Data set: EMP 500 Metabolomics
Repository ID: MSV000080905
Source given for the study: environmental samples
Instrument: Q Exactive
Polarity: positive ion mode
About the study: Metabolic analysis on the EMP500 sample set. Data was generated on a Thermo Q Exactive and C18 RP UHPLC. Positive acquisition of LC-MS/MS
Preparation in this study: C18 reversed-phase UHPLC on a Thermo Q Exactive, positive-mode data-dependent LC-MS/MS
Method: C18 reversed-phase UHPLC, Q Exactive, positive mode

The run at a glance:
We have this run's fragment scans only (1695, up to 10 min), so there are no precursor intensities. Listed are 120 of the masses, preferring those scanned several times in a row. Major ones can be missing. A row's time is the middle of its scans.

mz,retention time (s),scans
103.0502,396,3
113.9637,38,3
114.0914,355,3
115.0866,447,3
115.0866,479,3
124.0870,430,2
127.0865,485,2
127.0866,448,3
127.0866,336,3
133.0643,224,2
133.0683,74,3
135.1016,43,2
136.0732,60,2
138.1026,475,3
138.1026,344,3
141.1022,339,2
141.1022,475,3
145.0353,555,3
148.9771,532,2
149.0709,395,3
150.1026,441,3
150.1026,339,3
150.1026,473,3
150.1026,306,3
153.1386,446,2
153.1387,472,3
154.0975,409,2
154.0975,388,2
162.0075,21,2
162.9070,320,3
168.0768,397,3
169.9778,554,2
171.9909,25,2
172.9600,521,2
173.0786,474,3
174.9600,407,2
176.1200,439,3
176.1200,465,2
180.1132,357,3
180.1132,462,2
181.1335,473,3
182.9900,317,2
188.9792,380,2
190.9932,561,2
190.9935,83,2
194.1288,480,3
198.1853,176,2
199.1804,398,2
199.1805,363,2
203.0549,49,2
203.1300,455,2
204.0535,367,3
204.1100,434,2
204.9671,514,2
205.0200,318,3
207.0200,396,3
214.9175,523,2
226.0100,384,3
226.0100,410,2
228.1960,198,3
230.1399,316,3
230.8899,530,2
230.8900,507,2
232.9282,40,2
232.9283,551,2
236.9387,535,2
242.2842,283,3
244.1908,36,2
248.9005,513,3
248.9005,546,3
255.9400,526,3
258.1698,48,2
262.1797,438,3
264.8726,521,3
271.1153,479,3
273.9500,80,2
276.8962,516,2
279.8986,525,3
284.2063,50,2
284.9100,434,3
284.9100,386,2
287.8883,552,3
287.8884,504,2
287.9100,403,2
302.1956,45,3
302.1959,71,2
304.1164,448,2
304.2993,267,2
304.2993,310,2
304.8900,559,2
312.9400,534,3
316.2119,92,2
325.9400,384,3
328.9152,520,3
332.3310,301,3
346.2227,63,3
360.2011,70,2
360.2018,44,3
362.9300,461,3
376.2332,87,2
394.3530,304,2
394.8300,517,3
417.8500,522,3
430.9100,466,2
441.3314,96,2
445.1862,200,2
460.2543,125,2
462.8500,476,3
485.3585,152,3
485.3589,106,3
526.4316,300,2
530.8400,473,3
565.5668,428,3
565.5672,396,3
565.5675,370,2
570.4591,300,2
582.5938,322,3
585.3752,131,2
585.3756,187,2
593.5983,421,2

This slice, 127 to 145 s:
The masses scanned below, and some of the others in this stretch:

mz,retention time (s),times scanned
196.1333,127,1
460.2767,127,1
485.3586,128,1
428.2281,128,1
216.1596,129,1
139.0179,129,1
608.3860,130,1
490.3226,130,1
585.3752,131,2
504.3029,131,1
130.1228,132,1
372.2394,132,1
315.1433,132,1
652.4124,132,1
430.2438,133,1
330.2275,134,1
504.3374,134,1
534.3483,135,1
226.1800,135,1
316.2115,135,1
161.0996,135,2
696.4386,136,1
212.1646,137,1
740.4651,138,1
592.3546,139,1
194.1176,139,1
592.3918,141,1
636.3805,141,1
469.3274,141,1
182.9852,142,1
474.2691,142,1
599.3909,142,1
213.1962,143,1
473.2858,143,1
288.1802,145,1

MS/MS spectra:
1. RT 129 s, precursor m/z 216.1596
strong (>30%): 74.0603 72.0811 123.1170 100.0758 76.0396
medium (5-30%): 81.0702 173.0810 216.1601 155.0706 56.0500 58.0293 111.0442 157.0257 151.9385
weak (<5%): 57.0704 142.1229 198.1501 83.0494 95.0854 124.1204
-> Likely formula C11H21NO3 ([M+H]+, ion C11H22NO3+). Confidence 0.97.
Peaks: 56.0500 C3H6N+ | 58.0293 C2H4NO+ | 72.0811 C4H10N+ | 74.0603 C3H8NO+ | 76.0396 C2H6NO2+ | 81.0702 C6H9+ | 100.0758 C5H10NO+ | 111.0442 C6H7O2+ | 123.1170 C9H15+ (C2H7NO3 lost) | 216.1601 C11H22NO3+ precursor
Candidates for C11H21NO3 [M+H]+, with the chance of each: (1-hydroxy-2,2,6,6-tetramethylpiperidin-4-yl) acetate, CC(=O)OC1CC(C)(C)N(O)C(C)(C)C1 (in silico) 0.09 | (1-hydroxy-2,2,5,6-tetramethylpiperidin-4-yl) acetate, CC(=O)OC1CC(C)(C)N(O)C(C)C1C 0.05 | (4-hydroxy-2,2,6,6-tetramethylpiperidin-1-yl) acetate, CC(=O)ON1C(C)(C)CC(O)CC1(C)C 0.04 | not listed 0.82

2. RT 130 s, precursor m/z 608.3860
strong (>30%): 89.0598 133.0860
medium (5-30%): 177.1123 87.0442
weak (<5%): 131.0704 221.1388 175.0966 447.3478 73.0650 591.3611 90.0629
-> C26H54O14, [M+NH4]+: HO-PEG13-OH or an isomer (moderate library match). OCCOCCOCCOCCOCCOCCOCCOCCOCCOCCOCCOCCOCCO.
Peaks: 73.0650 C4H9O+ | 87.0442 C4H7O2+ | 89.0598 C4H9O2+ | 133.0860 C6H13O3+ | 177.1123 C8H17O4+ | 221.1388 C10H21O5+

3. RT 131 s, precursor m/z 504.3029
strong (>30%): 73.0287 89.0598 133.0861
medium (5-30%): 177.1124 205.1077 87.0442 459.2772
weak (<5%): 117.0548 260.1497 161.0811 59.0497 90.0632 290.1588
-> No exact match. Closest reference: undecaethylene glycol, OCCOCCOCCOCCOCCOCCOCCOCCOCCOCCOCCO ([M+NH4]+ 520.3328), shifted by -16.0313 (-CH4). Formula C21H42O12, [M+NH4]+. The formula is firmer than the structure.
Peaks: 73.0287 C3H5O2+ | 87.0442 C4H7O2+ | 89.0598 C4H9O2+ | 117.0548 C5H9O3+ | 133.0861 C6H13O3+ | 161.0811 C7H13O4+ | 177.1124 C8H17O4+ | 205.1077 C9H17O5+

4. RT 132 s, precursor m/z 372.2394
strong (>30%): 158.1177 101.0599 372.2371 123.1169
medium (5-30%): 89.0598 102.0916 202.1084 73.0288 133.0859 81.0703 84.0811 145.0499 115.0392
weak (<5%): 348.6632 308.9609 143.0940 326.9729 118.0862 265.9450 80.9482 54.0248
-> Low-mass fragments fit 158.1177 C8H16NO2+, 123.1169 C9H15+, 115.0392 C5H7O3+, 102.0916 C5H12NO+, 101.0599 C5H9O2+, 89.0598 C4H9O2+, 84.0811 C5H10N+, 81.0703 C6H9+, 73.0288 C3H5O2+. Commonly read as 89.0598 (polyethylene glycol unit), though other structures fit. Formula candidates: C19H34NO6+ 0.42.

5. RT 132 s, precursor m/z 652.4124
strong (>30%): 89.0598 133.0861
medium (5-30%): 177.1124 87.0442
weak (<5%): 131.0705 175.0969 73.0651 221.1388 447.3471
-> [M+NH4]+ of C28H58O15. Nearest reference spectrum HO-PEG14-OH, OCCOCCOCCOCCOCCOCCOCCOCCOCCOCCOCCOCCOCCOCCO; the fit is partial, so an isomer is as likely.
Peaks: 73.0651 C4H9O+ | 87.0442 C4H7O2+ | 89.0598 C4H9O2+ | 131.0705 C6H11O3+ | 133.0861 C6H13O3+ | 175.0969 C8H15O4+ | 177.1124 C8H17O4+ | 221.1388 C10H21O5+

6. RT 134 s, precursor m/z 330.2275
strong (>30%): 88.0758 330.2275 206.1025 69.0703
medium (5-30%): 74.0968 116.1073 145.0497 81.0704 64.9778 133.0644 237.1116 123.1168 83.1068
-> Composition C17H32NO5+; not identified further. Confidence 0.95.
Peaks: 69.0703 C5H9+ | 74.0968 C4H12N+ | 81.0704 C6H9+ | 88.0758 C4H10NO+ | 116.1073 C6H14NO+ | 123.1168 C9H15+ | 133.0644 C9H9O+ | 145.0497 C6H9O4+ | 206.1025 C8H16NO5+ | 330.2275 C17H32NO5+ precursor

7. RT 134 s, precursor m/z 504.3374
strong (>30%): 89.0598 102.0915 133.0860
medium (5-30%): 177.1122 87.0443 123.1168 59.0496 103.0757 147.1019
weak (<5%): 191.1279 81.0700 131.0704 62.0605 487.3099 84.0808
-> Composition C22H50NO11+; not identified further. Confidence 0.97. Class: Organooxygen compounds.
Peaks: 59.0496 C3H7O+ | 87.0443 C4H7O2+ | 89.0598 C4H9O2+ | 103.0757 C5H11O2+ | 123.1168 C9H15+ | 133.0860 C6H13O3+ | 147.1019 C7H15O3+ | 177.1122 C8H17O4+ | 191.1279 C9H19O4+

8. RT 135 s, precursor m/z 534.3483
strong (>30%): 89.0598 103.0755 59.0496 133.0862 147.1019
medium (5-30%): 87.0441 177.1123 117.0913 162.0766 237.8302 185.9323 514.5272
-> [M+NH4]+ of C23H48O12, probably COCCOCCOCCOCCOCCOCCOCCOCCOCCOCCOCCO. Confidence 0.72. Class: Organooxygen compounds.
Peaks: 59.0496 C3H7O+ | 87.0441 C4H7O2+ | 89.0598 C4H9O2+ | 103.0755 C5H11O2+ (piece *CCOCCOC) | 117.0913 C6H13O2+ | 133.0862 C6H13O3+ | 147.1019 C7H15O3+ (piece *CCOCCOCCOC) | 162.0766 C6H12NO4+ | 177.1123 C8H17O4+
Candidates for C23H48O12 [M+NH4]+, with the chance of each: COCCOCCOCCOCCOCCOCCOCCOCCOCCOCCOCCO 0.72 | not listed 0.28

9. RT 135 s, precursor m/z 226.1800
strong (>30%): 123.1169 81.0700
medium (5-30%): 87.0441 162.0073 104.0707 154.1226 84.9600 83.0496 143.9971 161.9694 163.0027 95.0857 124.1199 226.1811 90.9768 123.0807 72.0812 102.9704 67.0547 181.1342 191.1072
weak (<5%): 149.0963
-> Composition C13H24NO2+; not identified further. Confidence 1.00.
Peaks: 67.0547 C5H7+ | 81.0700 C6H9+ | 83.0496 C5H7O+ | 87.0441 C4H7O2+ | 95.0857 C7H11+ | 123.0807 C8H11O+ | 123.1169 C9H15+ | 149.0963 C10H13O+ | 154.1226 C9H16NO+ (C4H8O lost) | 226.1811 C13H24NO2+ precursor

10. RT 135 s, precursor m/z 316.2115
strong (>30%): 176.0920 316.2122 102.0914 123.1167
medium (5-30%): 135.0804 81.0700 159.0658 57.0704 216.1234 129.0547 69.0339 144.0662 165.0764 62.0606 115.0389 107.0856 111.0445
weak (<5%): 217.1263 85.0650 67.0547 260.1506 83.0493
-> Likely formula C16H29NO5 ([M+H]+, ion C16H30NO5+). Confidence 0.88. Class: Fatty Acyls.
Peaks: 57.0704 C4H9+ | 62.0606 C2H8NO+ | 69.0339 C4H5O+ | 81.0700 C6H9+ | 102.0914 C5H12NO+ | 107.0856 C8H11+ | 111.0445 C6H7O2+ | 115.0389 C5H7O3+ | 123.1167 C9H15+ | 129.0547 C6H9O3+ | 135.0804 C9H11O+ | 144.0662 C6H10NO3+ | 159.0658 C7H11O4+ | 165.0764 C6H13O5+ | 176.0920 C7H14NO4+ | 216.1234 C10H18NO4+ | 316.2122 C16H30NO5+ precursor
Candidates for C16H29NO5 [M+H]+, with the chance of each: COC(=O)CCC(=O)OCCN1C(C)(C)CC(O)CC1(C)C 0.45 | C=C(CC(=O)OC)OOCCN1C(C)(C)CC(O)CC1(C)C 0.14 | COC(=O)CCC(=O)OCCN1C(C)(C)CCC(O)C1(C)C 0.04 | not listed 0.37

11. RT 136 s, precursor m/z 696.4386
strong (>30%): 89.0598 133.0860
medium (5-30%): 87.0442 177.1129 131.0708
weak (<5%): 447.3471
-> [M+NH4]+ of C30H62O16, probably HO-PEG15-OH, OCCOCCOCCOCCOCCOCCOCCOCCOCCOCCOCCOCCOCCOCCOCCO. Confidence 0.89. Class: Organooxygen compounds.
Peaks: 87.0442 C4H7O2+ | 89.0598 C4H9O2+ (piece *CCOCCO) | 131.0708 C6H11O3+ | 133.0860 C6H13O3+ (piece *CCOCCOCCO) | 177.1129 C8H17O4+ (piece *CCOCCOCCOCCO)
Candidates for C30H62O16 [M+NH4]+, with the chance of each: HO-PEG15-OH, OCCOCCOCCOCCOCCOCCOCCOCCOCCOCCOCCOCCOCCOCCOCCO 0.89 | not listed 0.11

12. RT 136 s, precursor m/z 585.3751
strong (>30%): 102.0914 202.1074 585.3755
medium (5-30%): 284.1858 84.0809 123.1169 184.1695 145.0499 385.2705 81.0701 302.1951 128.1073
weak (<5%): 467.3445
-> Ion formula probably C30H53N2O9+. Confidence 0.69.
Peaks: 81.0701 C6H9+ | 84.0809 C5H10N+ | 102.0914 C5H12NO+ | 123.1169 C9H15+ | 128.1073 C7H14NO+ | 145.0499 C6H9O4+ | 184.1695 C11H22NO+ | 202.1074 C9H16NO4+ | 284.1858 C15H26NO4+ | 302.1951 C15H28NO5+ | 385.2705 C20H37N2O5+ | 585.3755 C30H53N2O9+ precursor
Candidates for C30H52N2O9 [M+H]+, with the chance of each: CC1(C)CC(OC(=O)CCC(=O)OC2CC(C)(C)N(CCOC(=O)CCC(=O)O)C(C)(C)C2)CC(C)(C)N1CCO (in silico) 0.10 | not listed 0.90

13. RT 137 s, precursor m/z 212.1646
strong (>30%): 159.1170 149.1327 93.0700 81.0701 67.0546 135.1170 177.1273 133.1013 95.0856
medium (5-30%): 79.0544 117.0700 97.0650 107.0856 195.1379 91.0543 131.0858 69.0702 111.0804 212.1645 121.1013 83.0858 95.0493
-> Composition C12H22NO2+; not identified further. Confidence 1.00.
Peaks: 67.0546 C5H7+ | 69.0702 C5H9+ | 79.0544 C6H7+ | 81.0701 C6H9+ | 83.0858 C6H11+ | 91.0543 C7H7+ | 93.0700 C7H9+ | 95.0493 C6H7O+ | 95.0856 C7H11+ | 97.0650 C6H9O+ | 107.0856 C8H11+ | 111.0804 C7H11O+ | 117.0700 C9H9+ | 121.1013 C9H13+ (C3H9NO2 lost) | 131.0858 C10H11+ | 133.1013 C10H13+ | 135.1170 C10H15+ (C2H7NO2 lost) | 149.1327 C11H17+ (CH5NO2 lost) | 159.1170 C12H15+ (2 H2O + NH3 lost) | 177.1273 C12H17O+ (H2O + NH3 lost) | 195.1379 C12H19O2+ (NH3 lost) | 212.1645 C12H22NO2+ precursor

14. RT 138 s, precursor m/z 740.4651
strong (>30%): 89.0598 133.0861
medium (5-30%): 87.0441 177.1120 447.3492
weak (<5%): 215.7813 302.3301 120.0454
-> [M+NH4]+ of C32H66O17, probably HO-PEG16-OH, OCCOCCOCCOCCOCCOCCOCCOCCOCCOCCOCCOCCOCCOCCOCCOCCO. Confidence 0.83. Class: Organooxygen compounds.
Peaks: 87.0441 C4H7O2+ | 89.0598 C4H9O2+ (piece *CCOCCO) | 133.0861 C6H13O3+ (piece *CCOCCOCCO) | 177.1120 C8H17O4+ (piece *CCOCCOCCOCCO)
Candidates for C32H66O17 [M+NH4]+, with the chance of each: HO-PEG16-OH, OCCOCCOCCOCCOCCOCCOCCOCCOCCOCCOCCOCCOCCOCCOCCOCCO 0.83 | not listed 0.17

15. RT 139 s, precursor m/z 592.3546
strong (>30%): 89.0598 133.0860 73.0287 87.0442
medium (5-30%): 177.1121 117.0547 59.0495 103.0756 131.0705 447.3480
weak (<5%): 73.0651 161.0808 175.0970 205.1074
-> Likely formula C25H50O14 ([M+NH4]+, ion C25H54NO14+). Confidence 0.97. Class: Carboxylic acids and derivatives.
Peaks: 59.0495 C3H7O+ | 73.0287 C3H5O2+ | 87.0442 C4H7O2+ | 89.0598 C4H9O2+ | 103.0756 C5H11O2+ | 117.0547 C5H9O3+ | 131.0705 C6H11O3+ | 133.0860 C6H13O3+ | 177.1121 C8H17O4+
Candidates for C25H50O14 [M+NH4]+, with the chance of each: O=COCCOCCOCCOCCOCCOCCOCCOCCOCCOCCOCCOCCO (in silico) 0.19 | COC(=O)COCCOCCOCCOCCOCCOCCOCCOCCOCCOCCOCCO 0.05 | O=C(O)CCOCCOCCOCCOCCOCCOCCOCCOCCOCCOCCOCCO 0.04 | not listed 0.72

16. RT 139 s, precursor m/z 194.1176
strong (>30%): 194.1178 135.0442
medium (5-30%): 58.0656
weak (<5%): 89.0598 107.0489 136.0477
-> Likely formula C11H16NO2 ([M]+, ion C11H16NO2+). Confidence 0.88.
Peaks: 58.0656 C3H8N+ | 135.0442 C8H7O2+ (C3H9N lost) | 194.1178 C11H16NO2+ precursor
Candidates for C11H16NO2 [M]+, with the chance of each: (4-carboxyphenyl)methyl-trimethylazanium, C[N+](C)(C)Cc1ccc(C(=O)O)cc1 0.57 | (3-carboxyphenyl)methyl-trimethylazanium, C[N+](C)(C)Cc1cccc(C(=O)O)c1 0.06 | not listed 0.37

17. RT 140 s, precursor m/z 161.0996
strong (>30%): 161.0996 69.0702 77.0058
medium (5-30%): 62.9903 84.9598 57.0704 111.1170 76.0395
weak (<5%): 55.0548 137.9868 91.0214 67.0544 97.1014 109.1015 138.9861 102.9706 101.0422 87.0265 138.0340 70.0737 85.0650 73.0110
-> Likely formula C8H16OS ([M+H]+, ion C8H17OS+). Confidence 0.83.
Peaks: 55.0548 C4H7+ | 57.0704 C4H9+ | 62.9903 CH3OS+ (C7H14 lost) | 67.0544 C5H7+ | 69.0702 C5H9+ (C3H8OS lost) | 77.0058 C2H5OS+ (C6H12 lost) | 87.0265 C4H7S+ (C4H10O lost) | 91.0214 C3H7OS+ (C5H10 lost) | 97.1014 C7H13+ (CH4OS lost) | 101.0422 C5H9S+ (C3H8O lost) | 109.1015 C8H13+ | 111.1170 C8H15+ (H2OS lost) | 161.0996 C8H17OS+ precursor
Candidates for C8H16OS [M+H]+, with the chance of each: 1-sulfinyloctane, CCCCCCCC=S=O 0.22 | 3-butyl-1-oxido-2,3,4,5-tetrahydrothiophen-1-ium, CCCCC1CC[S+]([O-])C1 0.04 | 2,4,6-trimethylthiane 1-oxide, CC1CC(C)S(=O)C(C)C1 0.04 | not listed 0.70

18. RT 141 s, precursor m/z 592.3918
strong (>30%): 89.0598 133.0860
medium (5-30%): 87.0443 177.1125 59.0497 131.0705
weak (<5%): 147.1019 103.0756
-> Likely formula C26H54O13 ([M+NH4]+, ion C26H58NO13+). Confidence 0.76. Class: Organooxygen compounds.
Peaks: 59.0497 C3H7O+ | 87.0443 C4H7O2+ | 89.0598 C4H9O2+ | 131.0705 C6H11O3+ | 133.0860 C6H13O3+ | 177.1125 C8H17O4+
Candidates for C26H54O13 [M+NH4]+, with the chance of each: CCOCCOCCOCCOCCOCCOCCOCCOCCOCCOCCOCCOCCO 0.43 | OCCOCCOCCOCCOCCOCCCCOCCOCCOCCOCCOCCOCCO 0.05 | not listed 0.52

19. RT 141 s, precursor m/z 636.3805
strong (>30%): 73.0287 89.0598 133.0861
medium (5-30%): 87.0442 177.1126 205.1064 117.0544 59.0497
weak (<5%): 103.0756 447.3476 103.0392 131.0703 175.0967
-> Likely formula C27H54O15 ([M+NH4]+, ion C27H58NO15+). Confidence 0.98. Class: Carboxylic acids and derivatives.
Peaks: 59.0497 C3H7O+ | 73.0287 C3H5O2+ | 87.0442 C4H7O2+ | 89.0598 C4H9O2+ | 103.0756 C5H11O2+ | 117.0544 C5H9O3+ | 133.0861 C6H13O3+ | 177.1126 C8H17O4+ | 205.1064 C9H17O5+
Candidates for C27H54O15 [M+NH4]+, with the chance of each: O=C(O)CCOCCOCCOCCOCCOCCOCCOCCOCCOCCOCCOCCOCCO 0.16 | O=COCCOCCOCCOCCOCCOCCOCCOCCOCCOCCOCCOCCOCCO (in silico) 0.11 | COC(=O)COCCOCCOCCOCCOCCOCCOCCOCCOCCOCCOCCOCCO 0.07 | not listed 0.66

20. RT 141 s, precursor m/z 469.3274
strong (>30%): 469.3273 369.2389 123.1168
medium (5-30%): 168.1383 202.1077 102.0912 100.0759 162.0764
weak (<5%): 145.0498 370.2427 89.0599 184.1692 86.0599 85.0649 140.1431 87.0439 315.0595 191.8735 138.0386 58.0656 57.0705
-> Formula candidates: C25H45N2O6+ 0.50. Under C25H45N2O6+: peaks explained: 369.2389 C19H33N2O5+, 202.1077 C9H16NO4+, 184.1692 C11H22NO+, 168.1383 C10H18NO+, 162.0764 C6H12NO4+, 145.0498 C6H9O4+, 123.1168 C9H15+, 102.0912 C5H12NO+, 100.0759 C5H10NO+.

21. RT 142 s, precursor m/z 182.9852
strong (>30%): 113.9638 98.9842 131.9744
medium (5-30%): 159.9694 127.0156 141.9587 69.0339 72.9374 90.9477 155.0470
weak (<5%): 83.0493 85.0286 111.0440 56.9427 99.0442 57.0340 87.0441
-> Reads as inorganic or metal-containing ion. Confidence 0.80.

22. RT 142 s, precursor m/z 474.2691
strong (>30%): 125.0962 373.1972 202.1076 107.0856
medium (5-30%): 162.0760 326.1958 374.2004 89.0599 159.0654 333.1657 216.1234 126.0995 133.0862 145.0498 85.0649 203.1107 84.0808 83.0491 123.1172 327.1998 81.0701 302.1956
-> Low-mass fragments fit 133.0862 C6H13O3+, 123.1172 C9H15+, 107.0856 C8H11+, 89.0599 C4H9O2+, 84.0808 C5H10N+, 81.0701 C6H9+. Commonly read as 89.0599 (polyethylene glycol unit), though other structures fit.

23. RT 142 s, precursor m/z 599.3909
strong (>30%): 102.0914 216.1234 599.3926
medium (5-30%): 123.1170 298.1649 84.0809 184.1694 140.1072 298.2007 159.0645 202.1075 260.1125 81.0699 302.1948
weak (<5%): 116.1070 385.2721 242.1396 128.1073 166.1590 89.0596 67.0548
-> Low-mass fragments fit 140.1072 C8H14NO+, 123.1170 C9H15+, 102.0914 C5H12NO+, 84.0809 C5H10N+, 81.0699 C6H9+. Commonly read as 84.0809 (lysine or pipecolate immonium), though other structures fit. Formula candidates: C31H55N2O9+ 0.40.

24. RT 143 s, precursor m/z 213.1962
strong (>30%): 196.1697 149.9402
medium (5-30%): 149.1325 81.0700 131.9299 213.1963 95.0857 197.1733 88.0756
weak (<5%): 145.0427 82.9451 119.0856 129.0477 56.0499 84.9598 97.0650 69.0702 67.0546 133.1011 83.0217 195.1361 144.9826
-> Likely formula C12H24N2O ([M+H]+, ion C12H25N2O+). Confidence 0.91.
Peaks: 56.0499 C3H6N+ | 81.0700 C6H9+ | 88.0756 C4H10NO+ | 95.0857 C7H11+ | 149.1325 C11H17+ | 196.1697 C12H22NO+ (NH3 lost) | 213.1963 C12H25N2O+ precursor

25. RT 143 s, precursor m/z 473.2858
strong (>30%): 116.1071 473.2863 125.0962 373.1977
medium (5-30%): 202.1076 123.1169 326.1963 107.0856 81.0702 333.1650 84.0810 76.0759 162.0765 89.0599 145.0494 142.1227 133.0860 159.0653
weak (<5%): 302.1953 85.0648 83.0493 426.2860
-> Low-mass fragments fit 125.0962 C8H13O+, 123.1169 C9H15+, 116.1071 C6H14NO+, 107.0856 C8H11+, 89.0599 C4H9O2+, 84.0810 C5H10N+, 81.0702 C6H9+, 76.0759 C3H10NO+. Formula candidates: C23H41N2O8+ 0.39.

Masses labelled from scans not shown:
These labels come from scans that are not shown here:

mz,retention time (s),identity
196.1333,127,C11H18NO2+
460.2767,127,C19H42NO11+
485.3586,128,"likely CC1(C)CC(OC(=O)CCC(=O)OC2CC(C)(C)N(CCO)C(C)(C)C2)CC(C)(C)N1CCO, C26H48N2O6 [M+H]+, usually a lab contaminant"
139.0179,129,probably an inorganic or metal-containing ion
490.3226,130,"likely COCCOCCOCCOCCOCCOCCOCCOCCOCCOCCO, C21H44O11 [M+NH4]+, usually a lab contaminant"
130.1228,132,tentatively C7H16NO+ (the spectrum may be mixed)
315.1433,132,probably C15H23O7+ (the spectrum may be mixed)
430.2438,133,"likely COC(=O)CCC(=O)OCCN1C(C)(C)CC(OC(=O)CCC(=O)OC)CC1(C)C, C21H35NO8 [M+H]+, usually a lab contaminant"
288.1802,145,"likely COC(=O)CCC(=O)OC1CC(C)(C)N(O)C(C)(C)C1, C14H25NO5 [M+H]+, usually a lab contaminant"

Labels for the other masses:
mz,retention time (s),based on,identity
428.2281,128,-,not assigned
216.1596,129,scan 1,probably C11H21NO3 [M+H]+
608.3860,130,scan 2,"tentatively HO-PEG13-OH or an isomer, C26H54O14 [M+NH4]+, usually a lab contaminant"
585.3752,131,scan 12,tentatively C30H53N2O9+
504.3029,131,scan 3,probably C21H42O12 [M+NH4]+
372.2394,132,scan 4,not assigned
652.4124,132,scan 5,"tentatively HO-PEG14-OH or an isomer, C28H58O15 [M+NH4]+, usually a lab contaminant"
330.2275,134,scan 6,C17H32NO5+
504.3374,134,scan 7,"C22H50NO11+, in a PEG-type series, so probably a contaminant"
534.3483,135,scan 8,"likely COCCOCCOCCOCCOCCOCCOCCOCCOCCOCCOCCO, C23H48O12 [M+NH4]+, usually a lab contaminant"
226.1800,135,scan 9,C13H24NO2+
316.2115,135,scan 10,probably C16H29NO5 [M+H]+
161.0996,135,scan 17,probably C8H16OS [M+H]+
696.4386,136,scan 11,"likely HO-PEG15-OH, C30H62O16 [M+NH4]+, usually a lab contaminant"
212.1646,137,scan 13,C12H22NO2+
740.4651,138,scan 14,"likely HO-PEG16-OH, C32H66O17 [M+NH4]+, usually a lab contaminant"
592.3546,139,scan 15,probably C25H50O14 [M+NH4]+
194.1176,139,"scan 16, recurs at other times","probably C11H16NO2 [M]+ (perhaps background, or a peak's tail)"
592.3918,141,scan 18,"probably C26H54O13 [M+NH4]+, in a PEG-type series, so probably a contaminant"
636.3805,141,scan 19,probably C27H54O15 [M+NH4]+
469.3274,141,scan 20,not assigned
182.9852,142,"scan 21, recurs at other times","probably an inorganic or metal-containing ion (perhaps background, or a peak's tail)"
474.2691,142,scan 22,not assigned
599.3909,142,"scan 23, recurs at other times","not assigned (perhaps background, or a peak's tail)"
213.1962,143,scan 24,probably C12H24N2O [M+H]+
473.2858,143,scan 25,not assigned